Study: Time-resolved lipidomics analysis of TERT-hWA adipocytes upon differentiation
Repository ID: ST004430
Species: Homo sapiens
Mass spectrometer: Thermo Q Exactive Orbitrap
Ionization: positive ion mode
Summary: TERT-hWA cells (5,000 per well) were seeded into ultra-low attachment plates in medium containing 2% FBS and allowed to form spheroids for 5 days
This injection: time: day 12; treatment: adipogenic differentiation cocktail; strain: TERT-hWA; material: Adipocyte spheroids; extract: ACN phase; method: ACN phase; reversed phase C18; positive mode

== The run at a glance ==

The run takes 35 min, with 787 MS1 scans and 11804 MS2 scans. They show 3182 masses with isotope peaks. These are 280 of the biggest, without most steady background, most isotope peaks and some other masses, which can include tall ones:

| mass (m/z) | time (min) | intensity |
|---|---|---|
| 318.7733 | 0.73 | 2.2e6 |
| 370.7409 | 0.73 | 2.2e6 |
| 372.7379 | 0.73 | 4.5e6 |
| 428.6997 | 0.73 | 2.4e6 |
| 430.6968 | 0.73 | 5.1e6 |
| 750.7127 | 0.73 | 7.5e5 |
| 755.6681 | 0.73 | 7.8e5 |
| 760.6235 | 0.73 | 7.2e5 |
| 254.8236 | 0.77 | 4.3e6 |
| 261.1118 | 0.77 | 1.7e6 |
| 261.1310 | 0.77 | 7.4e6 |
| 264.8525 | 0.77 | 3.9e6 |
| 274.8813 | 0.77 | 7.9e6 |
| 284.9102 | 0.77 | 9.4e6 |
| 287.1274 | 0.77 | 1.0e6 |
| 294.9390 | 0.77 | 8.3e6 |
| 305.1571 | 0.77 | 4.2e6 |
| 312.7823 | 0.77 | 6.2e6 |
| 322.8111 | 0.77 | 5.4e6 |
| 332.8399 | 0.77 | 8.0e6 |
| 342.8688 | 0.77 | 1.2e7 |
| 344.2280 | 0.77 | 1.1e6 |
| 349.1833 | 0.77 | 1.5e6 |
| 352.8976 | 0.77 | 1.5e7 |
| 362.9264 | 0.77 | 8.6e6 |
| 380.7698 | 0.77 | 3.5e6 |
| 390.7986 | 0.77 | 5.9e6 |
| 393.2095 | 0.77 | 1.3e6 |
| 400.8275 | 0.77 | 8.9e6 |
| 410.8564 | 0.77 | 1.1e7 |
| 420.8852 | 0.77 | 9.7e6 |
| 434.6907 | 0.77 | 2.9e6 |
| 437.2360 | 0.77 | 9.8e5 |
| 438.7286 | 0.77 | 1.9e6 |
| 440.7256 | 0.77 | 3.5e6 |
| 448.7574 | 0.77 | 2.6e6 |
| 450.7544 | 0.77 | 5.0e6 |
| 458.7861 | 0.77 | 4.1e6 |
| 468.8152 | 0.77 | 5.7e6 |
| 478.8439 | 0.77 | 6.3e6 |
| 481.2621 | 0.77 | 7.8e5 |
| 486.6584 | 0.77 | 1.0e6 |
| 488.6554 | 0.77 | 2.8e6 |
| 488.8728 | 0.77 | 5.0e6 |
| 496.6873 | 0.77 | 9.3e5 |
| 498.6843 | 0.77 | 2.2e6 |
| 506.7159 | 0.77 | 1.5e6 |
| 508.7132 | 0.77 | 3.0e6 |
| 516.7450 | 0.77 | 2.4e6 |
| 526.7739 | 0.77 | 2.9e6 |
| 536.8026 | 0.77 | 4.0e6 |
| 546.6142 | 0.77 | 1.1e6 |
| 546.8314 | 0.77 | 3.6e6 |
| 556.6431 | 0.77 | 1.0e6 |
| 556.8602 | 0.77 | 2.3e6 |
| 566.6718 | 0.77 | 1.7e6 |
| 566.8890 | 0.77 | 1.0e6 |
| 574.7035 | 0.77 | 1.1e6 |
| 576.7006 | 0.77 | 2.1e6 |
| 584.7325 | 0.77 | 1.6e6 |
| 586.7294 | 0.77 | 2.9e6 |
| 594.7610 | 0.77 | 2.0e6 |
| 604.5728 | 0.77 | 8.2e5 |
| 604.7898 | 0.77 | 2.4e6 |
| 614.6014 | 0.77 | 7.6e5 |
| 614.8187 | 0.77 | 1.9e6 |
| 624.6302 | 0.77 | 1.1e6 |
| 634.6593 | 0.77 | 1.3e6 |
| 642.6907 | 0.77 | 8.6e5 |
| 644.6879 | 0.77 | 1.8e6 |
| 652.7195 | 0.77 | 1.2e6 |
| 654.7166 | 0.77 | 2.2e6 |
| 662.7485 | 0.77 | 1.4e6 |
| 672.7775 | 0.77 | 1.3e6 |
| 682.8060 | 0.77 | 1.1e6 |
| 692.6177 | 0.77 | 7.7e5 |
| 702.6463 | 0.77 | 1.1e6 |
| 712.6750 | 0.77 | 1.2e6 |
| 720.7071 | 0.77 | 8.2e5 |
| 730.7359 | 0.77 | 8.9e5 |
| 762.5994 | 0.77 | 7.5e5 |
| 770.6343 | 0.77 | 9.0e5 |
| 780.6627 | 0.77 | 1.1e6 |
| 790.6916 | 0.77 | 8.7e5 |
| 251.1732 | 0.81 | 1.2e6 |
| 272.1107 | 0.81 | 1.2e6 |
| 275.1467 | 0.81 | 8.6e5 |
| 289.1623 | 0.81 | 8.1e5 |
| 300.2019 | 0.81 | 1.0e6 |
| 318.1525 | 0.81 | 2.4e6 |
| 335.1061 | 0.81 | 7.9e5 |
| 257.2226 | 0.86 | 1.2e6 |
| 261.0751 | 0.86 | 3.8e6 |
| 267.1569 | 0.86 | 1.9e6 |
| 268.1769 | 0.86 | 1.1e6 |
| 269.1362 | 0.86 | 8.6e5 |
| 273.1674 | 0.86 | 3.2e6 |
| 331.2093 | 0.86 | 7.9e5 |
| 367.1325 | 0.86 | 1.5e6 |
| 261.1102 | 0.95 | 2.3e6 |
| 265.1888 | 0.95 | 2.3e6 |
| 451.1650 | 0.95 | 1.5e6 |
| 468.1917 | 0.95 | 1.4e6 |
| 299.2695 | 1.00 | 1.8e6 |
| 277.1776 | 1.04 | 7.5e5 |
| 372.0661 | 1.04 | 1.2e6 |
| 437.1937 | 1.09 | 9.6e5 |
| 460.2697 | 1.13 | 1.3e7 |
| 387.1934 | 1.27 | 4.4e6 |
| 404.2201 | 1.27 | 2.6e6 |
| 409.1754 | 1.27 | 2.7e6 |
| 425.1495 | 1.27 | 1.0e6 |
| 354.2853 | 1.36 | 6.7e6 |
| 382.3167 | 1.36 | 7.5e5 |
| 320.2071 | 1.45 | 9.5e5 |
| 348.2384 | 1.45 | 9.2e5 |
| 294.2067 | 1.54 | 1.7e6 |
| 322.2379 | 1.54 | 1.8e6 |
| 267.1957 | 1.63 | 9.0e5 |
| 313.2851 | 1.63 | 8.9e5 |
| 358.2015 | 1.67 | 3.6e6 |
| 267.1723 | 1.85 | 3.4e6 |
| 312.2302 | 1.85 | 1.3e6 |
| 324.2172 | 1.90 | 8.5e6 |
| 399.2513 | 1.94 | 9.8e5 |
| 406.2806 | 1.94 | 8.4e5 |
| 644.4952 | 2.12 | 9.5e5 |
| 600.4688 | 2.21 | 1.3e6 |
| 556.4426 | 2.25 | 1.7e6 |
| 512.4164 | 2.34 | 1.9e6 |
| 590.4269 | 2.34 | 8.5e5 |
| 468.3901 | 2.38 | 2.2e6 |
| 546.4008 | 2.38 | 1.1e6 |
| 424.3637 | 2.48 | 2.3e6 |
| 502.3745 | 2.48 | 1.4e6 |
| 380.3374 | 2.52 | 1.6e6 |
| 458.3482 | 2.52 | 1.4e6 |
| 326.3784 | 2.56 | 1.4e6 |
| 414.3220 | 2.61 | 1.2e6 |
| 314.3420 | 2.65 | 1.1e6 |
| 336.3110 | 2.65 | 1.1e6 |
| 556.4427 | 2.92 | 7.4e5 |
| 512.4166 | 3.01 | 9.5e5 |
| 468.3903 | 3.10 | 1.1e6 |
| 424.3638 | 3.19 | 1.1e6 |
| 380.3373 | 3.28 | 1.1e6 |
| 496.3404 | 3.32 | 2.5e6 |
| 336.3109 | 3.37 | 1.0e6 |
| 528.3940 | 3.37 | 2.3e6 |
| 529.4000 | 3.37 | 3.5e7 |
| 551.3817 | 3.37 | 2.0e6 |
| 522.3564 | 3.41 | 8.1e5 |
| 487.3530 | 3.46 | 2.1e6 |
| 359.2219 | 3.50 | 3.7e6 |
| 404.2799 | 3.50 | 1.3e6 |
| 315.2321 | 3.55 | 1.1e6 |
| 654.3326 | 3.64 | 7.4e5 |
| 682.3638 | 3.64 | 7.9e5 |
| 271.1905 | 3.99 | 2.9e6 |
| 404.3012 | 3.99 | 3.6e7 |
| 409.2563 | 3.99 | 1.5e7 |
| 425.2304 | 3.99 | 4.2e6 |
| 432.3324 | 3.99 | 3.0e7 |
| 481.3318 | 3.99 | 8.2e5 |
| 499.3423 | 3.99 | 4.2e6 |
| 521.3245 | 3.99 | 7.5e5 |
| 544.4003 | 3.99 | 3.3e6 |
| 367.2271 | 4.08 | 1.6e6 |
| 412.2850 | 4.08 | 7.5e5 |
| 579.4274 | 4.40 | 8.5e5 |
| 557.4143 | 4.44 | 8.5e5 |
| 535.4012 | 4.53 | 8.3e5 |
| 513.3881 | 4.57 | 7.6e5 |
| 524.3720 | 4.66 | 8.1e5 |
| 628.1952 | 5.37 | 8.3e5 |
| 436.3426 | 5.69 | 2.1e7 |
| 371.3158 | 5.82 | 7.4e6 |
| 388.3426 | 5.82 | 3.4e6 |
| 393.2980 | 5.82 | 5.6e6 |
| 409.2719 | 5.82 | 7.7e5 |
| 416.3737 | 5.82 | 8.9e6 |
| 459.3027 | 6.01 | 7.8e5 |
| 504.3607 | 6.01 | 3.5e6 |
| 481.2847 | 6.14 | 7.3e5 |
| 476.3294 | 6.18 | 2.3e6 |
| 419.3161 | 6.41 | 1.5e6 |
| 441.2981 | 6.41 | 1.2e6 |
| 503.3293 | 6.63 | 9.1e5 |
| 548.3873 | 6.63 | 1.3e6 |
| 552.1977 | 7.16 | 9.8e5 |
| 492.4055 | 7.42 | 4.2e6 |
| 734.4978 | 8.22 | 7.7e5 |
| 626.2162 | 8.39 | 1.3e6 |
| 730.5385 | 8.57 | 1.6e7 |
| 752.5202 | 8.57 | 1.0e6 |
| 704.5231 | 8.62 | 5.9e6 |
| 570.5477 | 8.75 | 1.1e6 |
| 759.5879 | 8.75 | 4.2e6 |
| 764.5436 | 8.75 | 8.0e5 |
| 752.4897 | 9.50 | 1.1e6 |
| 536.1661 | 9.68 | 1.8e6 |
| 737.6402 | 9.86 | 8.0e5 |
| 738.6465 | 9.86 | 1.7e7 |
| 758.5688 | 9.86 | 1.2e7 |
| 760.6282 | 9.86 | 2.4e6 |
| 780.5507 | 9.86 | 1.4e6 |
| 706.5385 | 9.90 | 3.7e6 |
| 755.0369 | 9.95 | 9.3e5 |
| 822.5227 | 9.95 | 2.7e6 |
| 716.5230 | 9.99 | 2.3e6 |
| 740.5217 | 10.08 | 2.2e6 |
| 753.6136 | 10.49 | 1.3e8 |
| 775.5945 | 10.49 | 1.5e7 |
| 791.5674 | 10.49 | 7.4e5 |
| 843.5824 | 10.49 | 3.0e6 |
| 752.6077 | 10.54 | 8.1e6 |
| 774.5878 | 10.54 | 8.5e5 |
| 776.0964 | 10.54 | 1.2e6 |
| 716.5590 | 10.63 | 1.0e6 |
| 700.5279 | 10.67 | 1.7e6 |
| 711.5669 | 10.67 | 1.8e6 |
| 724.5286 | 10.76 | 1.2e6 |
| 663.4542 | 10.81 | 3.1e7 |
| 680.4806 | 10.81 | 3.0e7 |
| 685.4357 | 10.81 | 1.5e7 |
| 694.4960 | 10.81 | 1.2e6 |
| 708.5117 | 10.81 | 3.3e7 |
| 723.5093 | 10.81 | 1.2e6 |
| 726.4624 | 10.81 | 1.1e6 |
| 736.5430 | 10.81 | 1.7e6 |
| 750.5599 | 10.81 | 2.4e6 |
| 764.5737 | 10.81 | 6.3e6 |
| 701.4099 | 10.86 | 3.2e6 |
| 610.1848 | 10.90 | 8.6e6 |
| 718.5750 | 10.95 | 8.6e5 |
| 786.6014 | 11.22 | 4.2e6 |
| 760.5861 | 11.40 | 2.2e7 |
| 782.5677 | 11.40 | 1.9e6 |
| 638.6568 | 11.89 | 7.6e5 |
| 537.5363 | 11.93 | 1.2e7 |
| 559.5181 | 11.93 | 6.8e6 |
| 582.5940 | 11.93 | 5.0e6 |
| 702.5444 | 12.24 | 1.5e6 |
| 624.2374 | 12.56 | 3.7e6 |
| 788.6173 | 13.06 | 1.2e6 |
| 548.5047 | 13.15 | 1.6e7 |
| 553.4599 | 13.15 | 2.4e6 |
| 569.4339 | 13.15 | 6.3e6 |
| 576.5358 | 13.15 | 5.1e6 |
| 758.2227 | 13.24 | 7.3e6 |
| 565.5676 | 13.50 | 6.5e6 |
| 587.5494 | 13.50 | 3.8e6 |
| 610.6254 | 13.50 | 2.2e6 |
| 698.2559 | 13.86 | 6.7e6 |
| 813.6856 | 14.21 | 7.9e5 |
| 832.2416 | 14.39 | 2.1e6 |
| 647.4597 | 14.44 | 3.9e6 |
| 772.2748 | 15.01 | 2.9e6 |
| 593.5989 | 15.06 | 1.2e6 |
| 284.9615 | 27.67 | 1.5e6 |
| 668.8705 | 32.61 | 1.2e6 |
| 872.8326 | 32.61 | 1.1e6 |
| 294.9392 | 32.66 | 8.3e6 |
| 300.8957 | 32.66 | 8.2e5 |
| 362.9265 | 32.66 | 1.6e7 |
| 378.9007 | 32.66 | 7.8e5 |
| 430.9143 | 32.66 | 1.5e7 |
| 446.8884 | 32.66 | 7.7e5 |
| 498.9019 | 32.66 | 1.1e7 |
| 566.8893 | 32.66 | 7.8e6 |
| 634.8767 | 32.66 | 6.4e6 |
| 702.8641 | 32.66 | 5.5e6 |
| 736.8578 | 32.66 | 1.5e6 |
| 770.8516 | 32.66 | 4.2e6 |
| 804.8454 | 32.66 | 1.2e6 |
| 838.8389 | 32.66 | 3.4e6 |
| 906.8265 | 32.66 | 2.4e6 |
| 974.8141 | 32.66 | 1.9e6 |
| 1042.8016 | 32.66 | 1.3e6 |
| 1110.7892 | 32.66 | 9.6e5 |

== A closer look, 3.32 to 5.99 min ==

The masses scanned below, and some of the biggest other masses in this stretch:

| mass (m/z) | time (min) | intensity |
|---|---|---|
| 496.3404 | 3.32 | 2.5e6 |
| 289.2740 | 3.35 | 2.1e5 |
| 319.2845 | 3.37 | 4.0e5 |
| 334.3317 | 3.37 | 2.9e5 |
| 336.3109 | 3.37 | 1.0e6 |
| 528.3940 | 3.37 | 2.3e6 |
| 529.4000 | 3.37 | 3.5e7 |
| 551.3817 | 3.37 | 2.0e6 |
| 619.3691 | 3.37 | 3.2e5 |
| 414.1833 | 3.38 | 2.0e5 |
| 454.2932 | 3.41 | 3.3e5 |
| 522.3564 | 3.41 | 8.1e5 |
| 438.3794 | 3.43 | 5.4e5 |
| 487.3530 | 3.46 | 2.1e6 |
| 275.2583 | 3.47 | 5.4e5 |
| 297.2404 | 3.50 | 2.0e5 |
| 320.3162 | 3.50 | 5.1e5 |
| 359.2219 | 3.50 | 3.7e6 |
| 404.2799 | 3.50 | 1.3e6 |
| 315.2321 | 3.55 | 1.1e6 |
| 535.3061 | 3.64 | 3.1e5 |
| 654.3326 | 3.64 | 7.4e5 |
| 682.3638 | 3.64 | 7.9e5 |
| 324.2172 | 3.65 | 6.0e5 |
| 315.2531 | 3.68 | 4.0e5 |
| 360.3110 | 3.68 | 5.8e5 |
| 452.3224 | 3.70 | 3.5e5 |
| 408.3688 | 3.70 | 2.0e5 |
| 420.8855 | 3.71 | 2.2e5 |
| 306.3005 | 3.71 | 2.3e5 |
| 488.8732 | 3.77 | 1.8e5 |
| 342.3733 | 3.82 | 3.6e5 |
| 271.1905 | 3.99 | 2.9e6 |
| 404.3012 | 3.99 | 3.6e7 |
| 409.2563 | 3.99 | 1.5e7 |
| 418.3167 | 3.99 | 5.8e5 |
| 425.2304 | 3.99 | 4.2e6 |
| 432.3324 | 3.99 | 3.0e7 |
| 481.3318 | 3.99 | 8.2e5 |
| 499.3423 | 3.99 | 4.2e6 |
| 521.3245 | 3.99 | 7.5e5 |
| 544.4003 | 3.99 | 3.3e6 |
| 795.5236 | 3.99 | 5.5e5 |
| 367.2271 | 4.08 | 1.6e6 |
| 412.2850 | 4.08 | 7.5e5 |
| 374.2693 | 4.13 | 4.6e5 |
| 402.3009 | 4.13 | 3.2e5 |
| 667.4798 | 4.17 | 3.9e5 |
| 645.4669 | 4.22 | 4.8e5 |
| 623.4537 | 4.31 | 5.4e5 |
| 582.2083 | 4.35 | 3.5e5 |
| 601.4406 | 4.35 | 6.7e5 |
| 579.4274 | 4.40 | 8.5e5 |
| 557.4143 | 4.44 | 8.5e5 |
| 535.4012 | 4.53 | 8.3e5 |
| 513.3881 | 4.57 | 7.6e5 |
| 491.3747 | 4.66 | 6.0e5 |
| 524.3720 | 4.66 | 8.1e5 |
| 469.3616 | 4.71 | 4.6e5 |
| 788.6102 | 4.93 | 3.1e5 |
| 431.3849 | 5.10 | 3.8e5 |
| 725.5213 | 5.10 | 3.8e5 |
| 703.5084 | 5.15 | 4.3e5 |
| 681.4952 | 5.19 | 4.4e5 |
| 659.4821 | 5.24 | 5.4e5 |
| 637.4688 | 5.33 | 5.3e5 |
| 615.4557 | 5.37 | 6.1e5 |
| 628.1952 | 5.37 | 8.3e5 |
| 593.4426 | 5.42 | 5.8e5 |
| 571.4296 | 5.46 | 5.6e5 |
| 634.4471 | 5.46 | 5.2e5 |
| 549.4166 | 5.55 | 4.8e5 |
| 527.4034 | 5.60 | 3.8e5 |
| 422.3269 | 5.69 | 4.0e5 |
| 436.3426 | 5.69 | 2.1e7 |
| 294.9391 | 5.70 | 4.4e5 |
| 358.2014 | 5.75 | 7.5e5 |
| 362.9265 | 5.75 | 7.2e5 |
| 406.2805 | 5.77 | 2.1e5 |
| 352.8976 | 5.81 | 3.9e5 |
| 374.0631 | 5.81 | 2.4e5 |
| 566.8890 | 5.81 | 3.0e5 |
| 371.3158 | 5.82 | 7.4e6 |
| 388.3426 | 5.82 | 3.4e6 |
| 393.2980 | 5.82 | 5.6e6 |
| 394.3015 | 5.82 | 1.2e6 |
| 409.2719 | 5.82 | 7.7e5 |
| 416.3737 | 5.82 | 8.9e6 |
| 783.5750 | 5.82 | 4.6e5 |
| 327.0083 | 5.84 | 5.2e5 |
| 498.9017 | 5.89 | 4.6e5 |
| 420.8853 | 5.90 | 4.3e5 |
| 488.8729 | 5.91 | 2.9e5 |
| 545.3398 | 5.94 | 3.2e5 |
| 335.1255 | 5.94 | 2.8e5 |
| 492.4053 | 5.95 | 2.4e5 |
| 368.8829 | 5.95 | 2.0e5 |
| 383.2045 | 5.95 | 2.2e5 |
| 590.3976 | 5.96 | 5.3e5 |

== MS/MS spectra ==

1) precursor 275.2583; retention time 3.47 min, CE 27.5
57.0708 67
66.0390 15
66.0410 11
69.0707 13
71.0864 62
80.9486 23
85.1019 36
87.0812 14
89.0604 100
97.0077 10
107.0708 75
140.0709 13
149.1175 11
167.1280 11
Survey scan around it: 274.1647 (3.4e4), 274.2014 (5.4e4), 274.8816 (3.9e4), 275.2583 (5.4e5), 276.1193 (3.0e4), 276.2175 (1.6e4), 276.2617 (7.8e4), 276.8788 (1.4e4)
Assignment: [M+H]+ of C16H34O3; probably 2-(2-dodecoxyethoxy)ethanol, CCCCCCCCCCCCOCCOCCO or a near isomer. (p = 0.74).
Peak formulas, by exact mass: 149.1175 = C7H17O3+; 107.0708 = C4H11O3+; 87.0812 = C5H11O+; 85.1019 = C6H13+; 71.0864 = C5H11+; 69.0707 = C5H9+; 57.0708 = C4H9+

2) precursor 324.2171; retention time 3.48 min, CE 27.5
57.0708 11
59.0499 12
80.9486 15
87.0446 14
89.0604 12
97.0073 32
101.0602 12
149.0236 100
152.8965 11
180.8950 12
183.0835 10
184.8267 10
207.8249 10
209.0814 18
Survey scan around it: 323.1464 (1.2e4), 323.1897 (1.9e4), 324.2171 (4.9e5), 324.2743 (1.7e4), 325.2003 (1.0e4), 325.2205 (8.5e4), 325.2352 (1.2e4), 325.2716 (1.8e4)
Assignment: C18H30NO4+; most likely C18H26O4 as [M+NH4]+. No structure assigned. This scan alone may not settle the call. (p = 0.81).
Peak formulas, by exact mass: 209.0814 = C11H13O4+; 149.0236 = C8H5O3+; 101.0602 = C5H9O2+; 87.0446 = C4H7O2+; 59.0499 = C3H7O+; 57.0708 = C4H9+

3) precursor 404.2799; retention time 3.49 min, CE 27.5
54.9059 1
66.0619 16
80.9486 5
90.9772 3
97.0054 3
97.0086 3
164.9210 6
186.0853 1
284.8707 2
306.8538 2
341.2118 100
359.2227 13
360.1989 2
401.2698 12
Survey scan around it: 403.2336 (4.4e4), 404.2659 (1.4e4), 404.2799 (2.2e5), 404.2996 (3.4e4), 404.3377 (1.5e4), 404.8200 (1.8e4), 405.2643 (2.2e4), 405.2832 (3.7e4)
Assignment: Best ion formula, uncertain: C24H38NO4+. (p = 0.83).
Peak formulas, by exact mass: 359.2227 = C22H31O4+ (C2H7N lost); 341.2118 = C22H29O3+

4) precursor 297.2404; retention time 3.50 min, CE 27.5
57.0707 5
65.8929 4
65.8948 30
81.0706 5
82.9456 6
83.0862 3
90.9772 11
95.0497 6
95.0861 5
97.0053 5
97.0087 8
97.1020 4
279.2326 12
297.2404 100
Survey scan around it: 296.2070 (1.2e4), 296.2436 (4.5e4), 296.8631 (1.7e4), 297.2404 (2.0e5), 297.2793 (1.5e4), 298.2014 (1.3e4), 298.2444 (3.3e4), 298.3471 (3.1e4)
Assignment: Composition C16H34NaO3+; not identified further. This ion alone may not settle the call.

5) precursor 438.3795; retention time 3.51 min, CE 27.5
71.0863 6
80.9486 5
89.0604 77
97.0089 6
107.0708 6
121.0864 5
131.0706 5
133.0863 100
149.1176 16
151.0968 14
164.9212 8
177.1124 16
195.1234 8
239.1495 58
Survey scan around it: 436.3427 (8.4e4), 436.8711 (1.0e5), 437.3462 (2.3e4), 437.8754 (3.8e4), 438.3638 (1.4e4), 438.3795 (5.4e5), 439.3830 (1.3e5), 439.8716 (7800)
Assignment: C23H52NO6+; most likely C23H48O6 as [M+NH4]+. No structure assigned. (p = 0.87).
Structure candidates for C23H48O6 [M+NH4]+, most likely first: 2-[2-[2-[2-(2-tridecoxyethoxy)ethoxy]ethoxy]ethoxy]ethanol, CCCCCCCCCCCCCOCCOCCOCCOCCOCCO (0.13); CCCCCCCCCCCC(C)OCCOCCOCCOCCOCCO (in silico) (0.08); CCCCCCCC(CCCCC)OCCOCCOCCOCCOCCO (0.03); not listed (0.76)
Peak formulas, by exact mass: 239.1495 = C10H23O6+; 195.1234 = C8H19O5+; 151.0968 = C6H15O4+; 149.1176 = C7H17O3+; 131.0706 = C6H11O3+; 121.0864 = C5H13O3+; 107.0708 = C4H11O3+; 71.0863 = C5H11+

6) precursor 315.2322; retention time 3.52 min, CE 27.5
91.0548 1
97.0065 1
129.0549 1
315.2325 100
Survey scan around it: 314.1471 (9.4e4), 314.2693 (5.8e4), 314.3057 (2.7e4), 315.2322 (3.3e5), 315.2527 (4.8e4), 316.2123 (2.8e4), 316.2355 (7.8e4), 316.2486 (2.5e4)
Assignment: Composition C21H31O2+; not identified further. This scan alone may not settle the call.

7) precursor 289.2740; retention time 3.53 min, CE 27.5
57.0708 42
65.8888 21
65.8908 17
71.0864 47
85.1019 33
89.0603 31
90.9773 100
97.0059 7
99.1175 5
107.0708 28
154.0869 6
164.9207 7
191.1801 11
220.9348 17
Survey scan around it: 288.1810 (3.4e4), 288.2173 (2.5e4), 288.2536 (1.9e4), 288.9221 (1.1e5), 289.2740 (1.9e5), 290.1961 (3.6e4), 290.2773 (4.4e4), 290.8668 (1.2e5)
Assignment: C17H37O3+; most likely C17H36O3 as [M+H]+. No structure assigned. (p = 0.96).
Peak formulas, by exact mass: 191.1801 = C14H23+; 107.0708 = C4H11O3+; 99.1175 = C7H15+; 85.1019 = C6H13+; 71.0864 = C5H11+; 57.0708 = C4H9+

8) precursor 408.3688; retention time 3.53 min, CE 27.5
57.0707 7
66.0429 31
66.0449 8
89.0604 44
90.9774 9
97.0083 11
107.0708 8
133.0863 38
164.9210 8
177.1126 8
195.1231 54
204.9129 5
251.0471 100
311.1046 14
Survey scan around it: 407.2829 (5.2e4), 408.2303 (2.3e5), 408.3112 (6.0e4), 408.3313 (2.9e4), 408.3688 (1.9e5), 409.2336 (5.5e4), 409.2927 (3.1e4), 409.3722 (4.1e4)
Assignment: Best ion formula, uncertain: C22H50NO5+. Some main peaks are unassigned, so the spectrum may be mixed. The spectrum may be mixed.

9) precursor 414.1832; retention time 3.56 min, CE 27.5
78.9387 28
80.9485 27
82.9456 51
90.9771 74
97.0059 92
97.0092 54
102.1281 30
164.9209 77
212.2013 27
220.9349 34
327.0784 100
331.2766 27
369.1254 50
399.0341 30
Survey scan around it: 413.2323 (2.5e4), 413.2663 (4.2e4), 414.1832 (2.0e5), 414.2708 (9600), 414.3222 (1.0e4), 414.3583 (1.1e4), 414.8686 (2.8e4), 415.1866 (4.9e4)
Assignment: Mass differences fit C2H7N to 369.1254. By mass alone: 102.1281 C6H16N+.

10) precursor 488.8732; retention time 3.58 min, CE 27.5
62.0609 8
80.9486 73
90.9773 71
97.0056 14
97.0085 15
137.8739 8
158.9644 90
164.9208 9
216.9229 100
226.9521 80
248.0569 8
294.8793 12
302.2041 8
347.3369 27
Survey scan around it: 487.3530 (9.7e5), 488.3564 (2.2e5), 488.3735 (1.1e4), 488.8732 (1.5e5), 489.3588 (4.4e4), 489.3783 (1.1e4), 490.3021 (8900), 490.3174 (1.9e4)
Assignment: Reads as inorganic or metal-containing ion. (p = 0.80)

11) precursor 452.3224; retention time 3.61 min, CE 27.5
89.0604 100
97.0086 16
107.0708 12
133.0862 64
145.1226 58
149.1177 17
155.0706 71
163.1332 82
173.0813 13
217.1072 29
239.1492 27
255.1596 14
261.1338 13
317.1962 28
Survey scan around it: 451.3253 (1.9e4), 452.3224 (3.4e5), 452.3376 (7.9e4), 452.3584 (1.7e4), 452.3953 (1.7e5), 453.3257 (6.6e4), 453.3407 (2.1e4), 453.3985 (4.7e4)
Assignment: Likely Bis[2-(2-butoxyethoxy)ethyl] hexandioate, CCCCOCCOCCOC(=O)CCCCC(=O)OCCOCCOCCCC (C22H42O8, [M+NH4]+). (p = 0.71).
Structure candidates for C22H42O8 [M+NH4]+, most likely first: Bis[2-(2-butoxyethoxy)ethyl] hexandioate, CCCCOCCOCCOC(=O)CCCCC(=O)OCCOCCOCCCC (0.71); not listed (0.29)
Peak formulas, by exact mass: 239.1492 = C10H23O6+; 217.1072 = C10H17O5+; 173.0813 = C8H13O4+; 163.1332 = C8H19O3+ (*OCCOCCOCCCC); 155.0706 = C8H11O3+; 149.1177 = C7H17O3+; 145.1226 = C8H17O2+ (*CCOCCOCCCC); 133.0862 = C6H13O3+; 107.0708 = C4H11O3+; 89.0604 = C4H9O2+

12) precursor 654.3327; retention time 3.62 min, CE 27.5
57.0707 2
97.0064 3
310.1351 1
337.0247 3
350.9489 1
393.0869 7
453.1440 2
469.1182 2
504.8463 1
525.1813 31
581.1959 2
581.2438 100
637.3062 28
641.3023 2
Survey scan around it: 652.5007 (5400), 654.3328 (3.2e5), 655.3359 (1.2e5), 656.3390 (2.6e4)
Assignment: Best ion formula, uncertain: C33H54NO8P2+. (p = 0.58).
Structure candidates for C33H50O8P2 [M+NH4]+, most likely first: CC(C)(C)c1ccc(OP2(=O)OCC3(CO2)COP(=O)(Oc2ccc(C(C)(C)C)cc2C(C)(C)C)OC3)c(C(C)(C)C)c1 (0.33); not listed (0.67)
Peak formulas, by exact mass: 637.3062 = C33H51O8P2+ (NH3 lost); 581.2438 = C29H43O8P2+ (C4H11N lost); 525.1813 = C25H35O8P2+; 393.0869 = C15H23O8P2+

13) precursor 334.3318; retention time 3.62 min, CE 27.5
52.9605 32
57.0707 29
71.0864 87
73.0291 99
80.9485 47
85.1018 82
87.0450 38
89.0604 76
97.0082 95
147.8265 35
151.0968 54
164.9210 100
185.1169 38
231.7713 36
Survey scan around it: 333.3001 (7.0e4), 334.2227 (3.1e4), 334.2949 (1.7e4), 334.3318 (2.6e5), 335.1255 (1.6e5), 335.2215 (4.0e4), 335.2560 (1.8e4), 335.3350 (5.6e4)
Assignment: Best ion formula, uncertain: C19H44NO3+. This scan alone may not settle the call. Some main peaks are unassigned, so the spectrum may be mixed.

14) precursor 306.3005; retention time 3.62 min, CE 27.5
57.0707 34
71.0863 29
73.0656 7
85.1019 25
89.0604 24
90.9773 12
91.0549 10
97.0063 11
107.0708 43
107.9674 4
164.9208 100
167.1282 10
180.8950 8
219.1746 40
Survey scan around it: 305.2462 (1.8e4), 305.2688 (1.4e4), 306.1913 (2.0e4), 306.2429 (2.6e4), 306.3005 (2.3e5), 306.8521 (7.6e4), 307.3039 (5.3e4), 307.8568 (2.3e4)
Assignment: C17H40NO3+; most likely C17H36O3 as [M+NH4]+. No structure assigned. Some main peaks are unassigned, so the spectrum may be mixed.

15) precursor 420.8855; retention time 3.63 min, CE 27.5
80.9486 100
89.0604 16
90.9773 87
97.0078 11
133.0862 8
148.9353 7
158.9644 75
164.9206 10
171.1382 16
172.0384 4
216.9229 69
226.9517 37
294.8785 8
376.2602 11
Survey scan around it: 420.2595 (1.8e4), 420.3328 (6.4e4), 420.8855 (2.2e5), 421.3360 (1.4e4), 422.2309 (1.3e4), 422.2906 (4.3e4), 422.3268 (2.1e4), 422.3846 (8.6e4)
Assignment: Reads as inorganic or metal-containing ion. (p = 0.80)

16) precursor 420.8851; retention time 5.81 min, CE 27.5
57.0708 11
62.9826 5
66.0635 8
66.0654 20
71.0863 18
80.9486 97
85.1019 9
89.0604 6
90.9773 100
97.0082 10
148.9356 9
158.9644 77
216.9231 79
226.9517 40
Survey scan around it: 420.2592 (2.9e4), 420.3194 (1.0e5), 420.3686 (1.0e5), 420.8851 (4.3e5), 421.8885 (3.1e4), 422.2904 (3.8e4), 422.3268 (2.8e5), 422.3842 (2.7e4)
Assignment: Reads as inorganic or metal-containing ion. (p = 0.80)

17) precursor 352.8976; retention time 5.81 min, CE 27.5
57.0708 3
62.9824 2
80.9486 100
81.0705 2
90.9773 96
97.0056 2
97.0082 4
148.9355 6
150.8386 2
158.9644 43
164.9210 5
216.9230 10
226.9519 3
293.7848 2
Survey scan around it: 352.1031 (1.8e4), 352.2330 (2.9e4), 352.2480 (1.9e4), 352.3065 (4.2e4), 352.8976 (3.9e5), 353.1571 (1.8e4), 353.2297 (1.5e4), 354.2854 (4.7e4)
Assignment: Reads as inorganic or metal-containing ion. (p = 0.80)

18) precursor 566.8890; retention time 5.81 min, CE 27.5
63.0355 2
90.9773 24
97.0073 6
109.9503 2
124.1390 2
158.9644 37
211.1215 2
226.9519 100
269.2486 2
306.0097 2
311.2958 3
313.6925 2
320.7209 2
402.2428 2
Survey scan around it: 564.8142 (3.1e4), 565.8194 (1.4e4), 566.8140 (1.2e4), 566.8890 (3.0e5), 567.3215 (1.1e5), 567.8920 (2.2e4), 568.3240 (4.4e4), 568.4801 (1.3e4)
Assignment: Reads as salt cluster ion. (p = 0.80)

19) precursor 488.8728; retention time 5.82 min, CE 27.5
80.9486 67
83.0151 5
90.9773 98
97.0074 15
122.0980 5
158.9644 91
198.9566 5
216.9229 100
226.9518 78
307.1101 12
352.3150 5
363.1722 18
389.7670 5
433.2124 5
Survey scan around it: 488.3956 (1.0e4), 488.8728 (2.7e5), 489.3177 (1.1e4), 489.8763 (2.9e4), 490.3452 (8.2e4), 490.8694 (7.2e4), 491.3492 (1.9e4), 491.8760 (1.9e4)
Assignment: Reads as inorganic or metal-containing ion. (p = 0.80)

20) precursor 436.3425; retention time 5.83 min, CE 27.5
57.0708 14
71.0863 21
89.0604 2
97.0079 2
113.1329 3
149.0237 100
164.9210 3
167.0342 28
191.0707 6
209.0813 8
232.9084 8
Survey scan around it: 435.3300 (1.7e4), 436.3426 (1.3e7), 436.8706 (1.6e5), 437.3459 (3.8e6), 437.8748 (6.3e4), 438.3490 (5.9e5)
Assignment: C26H46NO4+; most likely C26H42O4 as [M+NH4]+. No structure assigned. (p = 0.91).
Structure candidates for C26H42O4 [M+NH4]+, most likely first: Dinonyl phthalate, CCCCCCCCCOC(=O)c1ccccc1C(=O)OCCCCCCCCC (0.11); Octyl decyl phthalate, CCCCCCCCCCOC(=O)c1ccccc1C(=O)OCCCCCCCC (0.05); 1-O-heptyl 2-O-undecyl benzene-1,2-dicarboxylate, CCCCCCCCCCCOC(=O)c1ccccc1C(=O)OCCCCCCC (0.04); bis(2-ethylheptyl) benzene-1,2-dicarboxylate, CCCCCC(CC)COC(=O)c1ccccc1C(=O)OCC(CC)CCCCC (0.03); not listed (0.77)
Peak formulas, by exact mass: 209.0813 = C11H13O4+; 191.0707 = C11H11O3+; 167.0342 = C8H7O4+; 149.0237 = C8H5O3+; 71.0863 = C5H11+; 57.0708 = C4H9+

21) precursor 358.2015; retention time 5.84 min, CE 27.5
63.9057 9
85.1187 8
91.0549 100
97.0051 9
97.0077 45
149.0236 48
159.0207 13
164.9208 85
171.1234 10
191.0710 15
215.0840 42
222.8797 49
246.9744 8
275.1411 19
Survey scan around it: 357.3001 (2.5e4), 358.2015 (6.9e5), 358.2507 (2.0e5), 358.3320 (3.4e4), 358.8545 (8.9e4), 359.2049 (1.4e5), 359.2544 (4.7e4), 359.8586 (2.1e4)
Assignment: Best ion formula, uncertain: C21H28NO4+. This spectrum alone may not be enough to confirm it. Some main peaks are unassigned, so the spectrum may be mixed.

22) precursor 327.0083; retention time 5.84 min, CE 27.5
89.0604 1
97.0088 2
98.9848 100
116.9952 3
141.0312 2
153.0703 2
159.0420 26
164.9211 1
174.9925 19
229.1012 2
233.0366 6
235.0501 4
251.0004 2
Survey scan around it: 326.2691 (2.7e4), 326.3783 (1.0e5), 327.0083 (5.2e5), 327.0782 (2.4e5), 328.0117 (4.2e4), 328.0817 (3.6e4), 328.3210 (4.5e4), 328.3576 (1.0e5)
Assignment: Best ion formula, uncertain: C9H19Cl3O4P+.

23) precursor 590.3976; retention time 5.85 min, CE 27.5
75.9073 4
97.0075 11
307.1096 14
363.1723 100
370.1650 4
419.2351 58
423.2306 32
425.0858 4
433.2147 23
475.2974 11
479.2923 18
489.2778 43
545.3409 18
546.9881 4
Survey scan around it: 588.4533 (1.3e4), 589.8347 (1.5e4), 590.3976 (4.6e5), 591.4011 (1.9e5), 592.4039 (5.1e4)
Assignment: Mass differences fit C2H7N to 545.3409. Ranked ion formulas (unconfirmed): C34H57NO5P+ 0.46.

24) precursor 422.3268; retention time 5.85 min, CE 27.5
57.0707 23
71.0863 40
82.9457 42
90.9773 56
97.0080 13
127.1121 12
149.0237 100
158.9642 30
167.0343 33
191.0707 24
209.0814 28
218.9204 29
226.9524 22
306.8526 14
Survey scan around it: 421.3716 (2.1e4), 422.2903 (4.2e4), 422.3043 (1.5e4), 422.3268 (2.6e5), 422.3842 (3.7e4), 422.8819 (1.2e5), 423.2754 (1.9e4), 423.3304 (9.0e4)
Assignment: C25H44NO4+; most likely C25H40O4 as [M+NH4]+. No structure assigned. (p = 0.71).
Structure candidates for C25H40O4 [M+NH4]+, most likely first: 3-O-nonyl 1-O-octyl benzene-1,3-dicarboxylate, CCCCCCCCCOC(=O)c1cccc(C(=O)OCCCCCCCC)c1 (0.04); 1-O-propyl 3-O-tetradecyl benzene-1,3-dicarboxylate, CCCCCCCCCCCCCCOC(=O)c1cccc(C(=O)OCCC)c1 (0.04); 1-O-propyl 4-O-tetradecyl benzene-1,4-dicarboxylate, CCCCCCCCCCCCCCOC(=O)c1ccc(C(=O)OCCC)cc1 (0.04); not listed (0.88)
Peak formulas, by exact mass: 209.0814 = C11H13O4+; 191.0707 = C11H11O3+; 167.0343 = C8H7O4+; 149.0237 = C8H5O3+; 127.1121 = C8H15O+; 71.0863 = C5H11+; 57.0707 = C4H9+

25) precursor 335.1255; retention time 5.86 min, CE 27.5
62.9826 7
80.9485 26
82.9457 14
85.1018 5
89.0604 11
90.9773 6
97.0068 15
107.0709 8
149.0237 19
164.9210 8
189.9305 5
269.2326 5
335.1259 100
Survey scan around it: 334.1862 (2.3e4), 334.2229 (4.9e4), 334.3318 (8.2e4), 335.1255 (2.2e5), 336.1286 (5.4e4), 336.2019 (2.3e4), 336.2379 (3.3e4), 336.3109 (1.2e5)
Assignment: Composition C19H20NaO4+; not identified further. This ion alone may not settle the call.

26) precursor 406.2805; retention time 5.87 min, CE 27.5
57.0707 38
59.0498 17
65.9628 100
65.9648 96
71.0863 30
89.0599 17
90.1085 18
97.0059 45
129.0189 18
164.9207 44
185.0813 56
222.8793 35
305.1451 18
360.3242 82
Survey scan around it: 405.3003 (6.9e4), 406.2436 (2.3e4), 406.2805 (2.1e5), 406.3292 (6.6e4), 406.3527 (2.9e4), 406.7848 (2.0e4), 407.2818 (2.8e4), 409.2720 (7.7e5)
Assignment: Best ion formula, uncertain: C20H40NO7+. This spectrum alone may not be enough to confirm it. Some main peaks are unassigned, so the spectrum may be mixed.

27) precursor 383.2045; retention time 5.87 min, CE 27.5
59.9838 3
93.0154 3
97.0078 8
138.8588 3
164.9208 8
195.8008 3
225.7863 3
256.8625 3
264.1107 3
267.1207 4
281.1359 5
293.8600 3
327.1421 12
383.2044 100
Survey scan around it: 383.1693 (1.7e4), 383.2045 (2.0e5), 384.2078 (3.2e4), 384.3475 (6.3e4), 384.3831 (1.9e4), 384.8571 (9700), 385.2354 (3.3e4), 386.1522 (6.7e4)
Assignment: Composition C18H32NaO7+; not identified further. This scan alone may not settle the call.

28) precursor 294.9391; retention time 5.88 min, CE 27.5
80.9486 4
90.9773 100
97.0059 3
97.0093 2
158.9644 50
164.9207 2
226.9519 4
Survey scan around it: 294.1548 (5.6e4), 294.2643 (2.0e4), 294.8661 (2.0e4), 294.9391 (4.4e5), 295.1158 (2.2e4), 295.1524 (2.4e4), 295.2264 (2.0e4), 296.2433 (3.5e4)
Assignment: Reads as salt cluster ion. (p = 0.80)

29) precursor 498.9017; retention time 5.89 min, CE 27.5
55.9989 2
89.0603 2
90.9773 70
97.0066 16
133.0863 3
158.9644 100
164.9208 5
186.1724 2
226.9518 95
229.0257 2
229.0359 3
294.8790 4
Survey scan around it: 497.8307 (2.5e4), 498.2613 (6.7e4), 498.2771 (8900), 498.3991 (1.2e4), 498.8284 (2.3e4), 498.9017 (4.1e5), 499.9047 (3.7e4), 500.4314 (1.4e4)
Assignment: Reads as salt cluster ion. (p = 0.96)

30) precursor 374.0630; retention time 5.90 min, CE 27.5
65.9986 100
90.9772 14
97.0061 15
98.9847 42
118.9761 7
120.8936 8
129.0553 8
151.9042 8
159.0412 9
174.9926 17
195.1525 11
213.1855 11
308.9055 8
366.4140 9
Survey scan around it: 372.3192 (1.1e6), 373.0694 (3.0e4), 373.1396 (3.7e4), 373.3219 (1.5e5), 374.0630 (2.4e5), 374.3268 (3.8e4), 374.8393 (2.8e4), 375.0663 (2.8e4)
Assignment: Reads as inorganic or metal-containing ion. This scan alone may not settle the call. (p = 0.78)

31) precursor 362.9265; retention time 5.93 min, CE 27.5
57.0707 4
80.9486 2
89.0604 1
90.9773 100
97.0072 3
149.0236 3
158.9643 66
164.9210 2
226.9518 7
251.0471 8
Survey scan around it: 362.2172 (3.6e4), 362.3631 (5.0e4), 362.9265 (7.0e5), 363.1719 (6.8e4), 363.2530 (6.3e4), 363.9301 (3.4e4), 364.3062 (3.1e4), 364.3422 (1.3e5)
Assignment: Reads as salt cluster ion. (p = 0.94)

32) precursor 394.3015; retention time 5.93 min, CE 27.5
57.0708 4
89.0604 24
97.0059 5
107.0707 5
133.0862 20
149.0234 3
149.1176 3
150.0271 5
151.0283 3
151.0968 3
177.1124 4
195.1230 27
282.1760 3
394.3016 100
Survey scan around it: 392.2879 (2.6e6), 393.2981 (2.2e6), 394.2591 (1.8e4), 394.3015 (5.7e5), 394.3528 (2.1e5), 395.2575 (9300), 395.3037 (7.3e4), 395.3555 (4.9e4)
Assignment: Composition C22H42NaO4+; not identified further. (p = 0.98) Class: Fatty Acyls. The selected precursor is its M+1 isotope peak.

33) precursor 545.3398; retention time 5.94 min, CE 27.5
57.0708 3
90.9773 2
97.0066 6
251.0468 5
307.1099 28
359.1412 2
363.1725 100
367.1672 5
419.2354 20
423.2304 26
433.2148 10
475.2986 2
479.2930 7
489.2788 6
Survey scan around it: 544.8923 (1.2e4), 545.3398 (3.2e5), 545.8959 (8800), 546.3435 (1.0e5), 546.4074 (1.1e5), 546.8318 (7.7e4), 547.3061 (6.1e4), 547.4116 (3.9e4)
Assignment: Ranked ion formulas (unconfirmed): C32H50O5P+ 0.45.

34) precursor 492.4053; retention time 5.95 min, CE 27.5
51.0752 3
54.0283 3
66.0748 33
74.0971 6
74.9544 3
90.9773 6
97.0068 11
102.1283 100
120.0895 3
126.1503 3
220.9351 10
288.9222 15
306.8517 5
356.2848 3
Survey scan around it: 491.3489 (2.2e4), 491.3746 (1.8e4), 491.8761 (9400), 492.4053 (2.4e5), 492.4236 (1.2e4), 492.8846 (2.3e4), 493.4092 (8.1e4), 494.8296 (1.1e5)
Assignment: Best ion formula, uncertain: C30H54NO4+. (p = 0.82).
Peak formulas, by exact mass: 102.1283 = C6H16N+; 74.0971 = C4H12N+

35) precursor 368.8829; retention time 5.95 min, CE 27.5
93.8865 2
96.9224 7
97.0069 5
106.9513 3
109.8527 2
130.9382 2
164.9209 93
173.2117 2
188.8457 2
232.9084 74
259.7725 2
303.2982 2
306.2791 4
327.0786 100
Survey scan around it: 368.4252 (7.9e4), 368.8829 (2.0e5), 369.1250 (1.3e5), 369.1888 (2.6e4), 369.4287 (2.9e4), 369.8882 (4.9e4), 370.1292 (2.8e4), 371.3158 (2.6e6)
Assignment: Reads as inorganic or metal-containing ion. (p = 0.80) The spectrum may be mixed.

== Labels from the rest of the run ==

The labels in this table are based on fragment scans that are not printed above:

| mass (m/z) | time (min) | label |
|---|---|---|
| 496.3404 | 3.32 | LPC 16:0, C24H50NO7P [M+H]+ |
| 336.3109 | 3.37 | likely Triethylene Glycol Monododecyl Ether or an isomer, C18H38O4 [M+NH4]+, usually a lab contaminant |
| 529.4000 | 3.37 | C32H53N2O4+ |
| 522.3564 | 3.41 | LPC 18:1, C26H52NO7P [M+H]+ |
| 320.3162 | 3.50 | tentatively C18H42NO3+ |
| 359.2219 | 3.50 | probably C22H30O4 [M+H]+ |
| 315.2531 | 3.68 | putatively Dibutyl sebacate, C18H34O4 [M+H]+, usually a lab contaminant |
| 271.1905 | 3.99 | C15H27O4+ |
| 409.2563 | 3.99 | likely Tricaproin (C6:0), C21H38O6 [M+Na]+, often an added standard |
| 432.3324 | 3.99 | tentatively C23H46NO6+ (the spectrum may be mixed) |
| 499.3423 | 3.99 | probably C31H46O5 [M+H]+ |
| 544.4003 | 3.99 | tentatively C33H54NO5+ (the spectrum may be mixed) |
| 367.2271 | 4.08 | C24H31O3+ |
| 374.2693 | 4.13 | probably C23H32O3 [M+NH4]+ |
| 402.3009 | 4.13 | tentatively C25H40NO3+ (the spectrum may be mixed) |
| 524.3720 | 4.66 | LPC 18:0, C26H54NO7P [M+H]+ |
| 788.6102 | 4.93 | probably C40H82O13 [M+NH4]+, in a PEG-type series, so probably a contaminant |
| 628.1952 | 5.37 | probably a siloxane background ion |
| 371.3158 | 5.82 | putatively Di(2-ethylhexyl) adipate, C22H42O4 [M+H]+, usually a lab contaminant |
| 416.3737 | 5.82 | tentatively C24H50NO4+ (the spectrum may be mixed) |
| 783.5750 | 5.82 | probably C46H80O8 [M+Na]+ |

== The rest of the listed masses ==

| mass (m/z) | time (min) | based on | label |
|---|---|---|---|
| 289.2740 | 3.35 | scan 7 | probably C17H36O3 [M+H]+ |
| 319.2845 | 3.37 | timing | probably [M+H]+ of the molecule that gives 336.3109 (likely Triethylene Glycol Monododecyl Ether or an isomer), usually a lab contaminant |
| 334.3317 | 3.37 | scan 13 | tentatively C19H44NO3+ (the spectrum may be mixed) |
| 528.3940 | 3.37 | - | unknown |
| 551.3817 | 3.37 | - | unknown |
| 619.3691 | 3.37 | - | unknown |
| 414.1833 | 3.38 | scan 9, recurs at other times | unknown (perhaps background, or a peak's tail) |
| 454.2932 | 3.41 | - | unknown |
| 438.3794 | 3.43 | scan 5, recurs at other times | probably C23H48O6 [M+NH4]+ (perhaps background, or a peak's tail) |
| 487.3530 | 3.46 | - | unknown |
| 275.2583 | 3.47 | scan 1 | likely 2-(2-dodecoxyethoxy)ethanol or an isomer, C16H34O3 [M+H]+, usually a lab contaminant |
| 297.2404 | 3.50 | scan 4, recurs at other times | probably C16H34NaO3+ (perhaps background, or a peak's tail) |
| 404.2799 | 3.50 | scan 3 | tentatively C24H38NO4+ |
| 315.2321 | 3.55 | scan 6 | probably C21H31O2+ |
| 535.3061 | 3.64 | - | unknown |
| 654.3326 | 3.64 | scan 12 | tentatively C33H54NO8P2+ |
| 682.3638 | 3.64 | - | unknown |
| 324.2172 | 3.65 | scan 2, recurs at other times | probably C18H26O4 [M+NH4]+ (perhaps background, or a peak's tail) |
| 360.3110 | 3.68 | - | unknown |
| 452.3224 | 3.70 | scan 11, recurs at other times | likely Bis[2-(2-butoxyethoxy)ethyl] hexandioate, C22H42O8 [M+NH4]+, usually a lab contaminant (perhaps background, or a peak's tail) |
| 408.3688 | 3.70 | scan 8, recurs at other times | tentatively C22H50NO5+ (the spectrum may be mixed) (perhaps background, or a peak's tail) |
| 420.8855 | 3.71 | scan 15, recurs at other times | probably an inorganic or metal-containing ion (perhaps background, or a peak's tail) |
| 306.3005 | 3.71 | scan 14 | probably C17H36O3 [M+NH4]+ (the spectrum may be mixed) |
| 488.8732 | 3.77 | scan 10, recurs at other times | probably an inorganic or metal-containing ion (perhaps background, or a peak's tail) |
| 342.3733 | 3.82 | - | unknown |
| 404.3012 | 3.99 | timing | probably [M+NH4]+ of the molecule that gives 409.2563 (likely Tricaproin (C6:0)), often an added standard |
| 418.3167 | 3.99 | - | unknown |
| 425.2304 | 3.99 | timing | probably [M+K]+ of the molecule that gives 409.2563 (likely Tricaproin (C6:0)), often an added standard |
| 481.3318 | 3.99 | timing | probably [M+H-H2O]+ of the molecule that gives 499.3423 (C31H46O5) |
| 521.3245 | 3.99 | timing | probably [M+Na]+ of the molecule that gives 499.3423 (C31H46O5) |
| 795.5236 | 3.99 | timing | probably [2M+Na]+ of the molecule that gives 409.2563 (likely Tricaproin (C6:0)), often an added standard |
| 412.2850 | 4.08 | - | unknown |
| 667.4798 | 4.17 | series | likely a PEG-type polymer or detergent, one of a series 44.026 Da apart in neutral mass |
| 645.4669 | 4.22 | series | likely a PEG-type polymer or detergent, one of a series 44.026 Da apart in neutral mass |
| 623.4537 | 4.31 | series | likely a PEG-type polymer or detergent, one of a series 44.026 Da apart in neutral mass |
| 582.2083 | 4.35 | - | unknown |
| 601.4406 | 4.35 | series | likely a PEG-type polymer or detergent, one of a series 44.026 Da apart in neutral mass |
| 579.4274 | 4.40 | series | likely a PEG-type polymer or detergent, one of a series 44.026 Da apart in neutral mass |
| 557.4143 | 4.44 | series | likely a PEG-type polymer or detergent, one of a series 44.026 Da apart in neutral mass |
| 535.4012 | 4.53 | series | likely a PEG-type polymer or detergent, one of a series 44.026 Da apart in neutral mass |
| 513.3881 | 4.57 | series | likely a PEG-type polymer or detergent, one of a series 44.026 Da apart in neutral mass |
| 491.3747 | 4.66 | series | likely a PEG-type polymer or detergent, one of a series 44.026 Da apart in neutral mass |
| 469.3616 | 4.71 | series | likely a PEG-type polymer or detergent, one of a series 44.026 Da apart in neutral mass |
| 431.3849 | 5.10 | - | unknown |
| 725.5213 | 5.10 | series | likely a PEG-type polymer or detergent, one of a series 44.026 Da apart in neutral mass |
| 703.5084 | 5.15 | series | likely a PEG-type polymer or detergent, one of a series 44.026 Da apart in neutral mass |
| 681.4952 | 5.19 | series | likely a PEG-type polymer or detergent, one of a series 44.026 Da apart in neutral mass |
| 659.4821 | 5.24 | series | likely a PEG-type polymer or detergent, one of a series 44.026 Da apart in neutral mass |
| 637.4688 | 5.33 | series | likely a PEG-type polymer or detergent, one of a series 44.026 Da apart in neutral mass |
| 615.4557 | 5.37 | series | likely a PEG-type polymer or detergent, one of a series 44.026 Da apart in neutral mass |
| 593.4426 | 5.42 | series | likely a PEG-type polymer or detergent, one of a series 44.026 Da apart in neutral mass |
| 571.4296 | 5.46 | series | likely a PEG-type polymer or detergent, one of a series 44.026 Da apart in neutral mass |
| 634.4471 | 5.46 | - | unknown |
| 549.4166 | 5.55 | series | likely a PEG-type polymer or detergent, one of a series 44.026 Da apart in neutral mass |
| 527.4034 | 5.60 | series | likely a PEG-type polymer or detergent, one of a series 44.026 Da apart in neutral mass |
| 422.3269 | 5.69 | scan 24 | probably C25H40O4 [M+NH4]+ |
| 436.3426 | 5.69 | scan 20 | probably C26H42O4 [M+NH4]+ |
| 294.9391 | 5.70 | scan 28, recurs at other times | probably a salt cluster ion (perhaps background, or a peak's tail) |
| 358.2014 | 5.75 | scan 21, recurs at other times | tentatively C21H28NO4+ (the spectrum may be mixed) (perhaps background, or a peak's tail) |
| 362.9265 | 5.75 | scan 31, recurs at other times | probably a salt cluster ion (perhaps background, or a peak's tail) |
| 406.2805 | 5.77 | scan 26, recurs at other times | tentatively C20H40NO7+ (the spectrum may be mixed) (perhaps background, or a peak's tail) |
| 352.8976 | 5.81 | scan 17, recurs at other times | probably an inorganic or metal-containing ion (perhaps background, or a peak's tail) |
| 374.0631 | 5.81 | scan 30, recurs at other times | probably an inorganic or metal-containing ion (perhaps background, or a peak's tail) |
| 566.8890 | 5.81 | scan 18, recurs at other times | probably a salt cluster ion (perhaps background, or a peak's tail) |
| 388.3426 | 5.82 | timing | probably [M+NH4]+ of the molecule that gives 371.3158 (putatively Di(2-ethylhexyl) adipate), usually a lab contaminant |
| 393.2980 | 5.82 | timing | probably [M+Na]+ of the molecule that gives 371.3158 (putatively Di(2-ethylhexyl) adipate), usually a lab contaminant |
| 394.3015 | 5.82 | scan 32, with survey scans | probably an isotope peak of 393.2980 |
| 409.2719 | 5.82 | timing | probably [M+K]+ of the molecule that gives 371.3158 (putatively Di(2-ethylhexyl) adipate), usually a lab contaminant |
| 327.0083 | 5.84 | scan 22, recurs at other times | tentatively C9H19Cl3O4P+ (perhaps background, or a peak's tail) |
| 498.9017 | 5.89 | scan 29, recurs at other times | probably a salt cluster ion (perhaps background, or a peak's tail) |
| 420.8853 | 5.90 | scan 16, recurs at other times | probably an inorganic or metal-containing ion (perhaps background, or a peak's tail) |
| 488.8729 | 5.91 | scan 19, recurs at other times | probably an inorganic or metal-containing ion (perhaps background, or a peak's tail) |
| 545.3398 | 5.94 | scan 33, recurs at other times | unknown (perhaps background, or a peak's tail) |
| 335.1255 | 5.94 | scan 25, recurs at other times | probably C19H20NaO4+ (perhaps background, or a peak's tail) |
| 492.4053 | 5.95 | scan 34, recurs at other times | tentatively C30H54NO4+ (perhaps background, or a peak's tail) |
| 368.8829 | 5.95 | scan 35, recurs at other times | probably an inorganic or metal-containing ion (perhaps background, or a peak's tail) |
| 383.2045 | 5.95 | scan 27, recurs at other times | probably C18H32NaO7+ (perhaps background, or a peak's tail) |
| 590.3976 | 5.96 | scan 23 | unknown |

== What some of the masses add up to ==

- At 3.37 min, 2 masses probably come from one molecule, likely Triethylene Glycol Monododecyl Ether or an isomer (C18H38O4), usually a lab contaminant: 336.3109 [M+NH4]+ and 319.2845 [M+H]+.
- At 3.99 min, 4 masses probably come from one molecule, likely Tricaproin (C6:0) (C21H38O6), often an added standard: 409.2563 [M+Na]+, 404.3012 [M+NH4]+, 425.2304 [M+K]+ and 795.5236 [2M+Na]+.
- At 3.99 min, 3 masses probably come from one molecule, C31H46O5: 499.3423 [M+H]+, 521.3245 [M+Na]+ and 481.3318 [M+H-H2O]+.
- At 5.82 min, 4 masses probably come from one molecule, putatively Di(2-ethylhexyl) adipate (C22H42O4), usually a lab contaminant: 371.3158 [M+H]+, 393.2980 [M+Na]+, 388.3426 [M+NH4]+ and 409.2719 [M+K]+.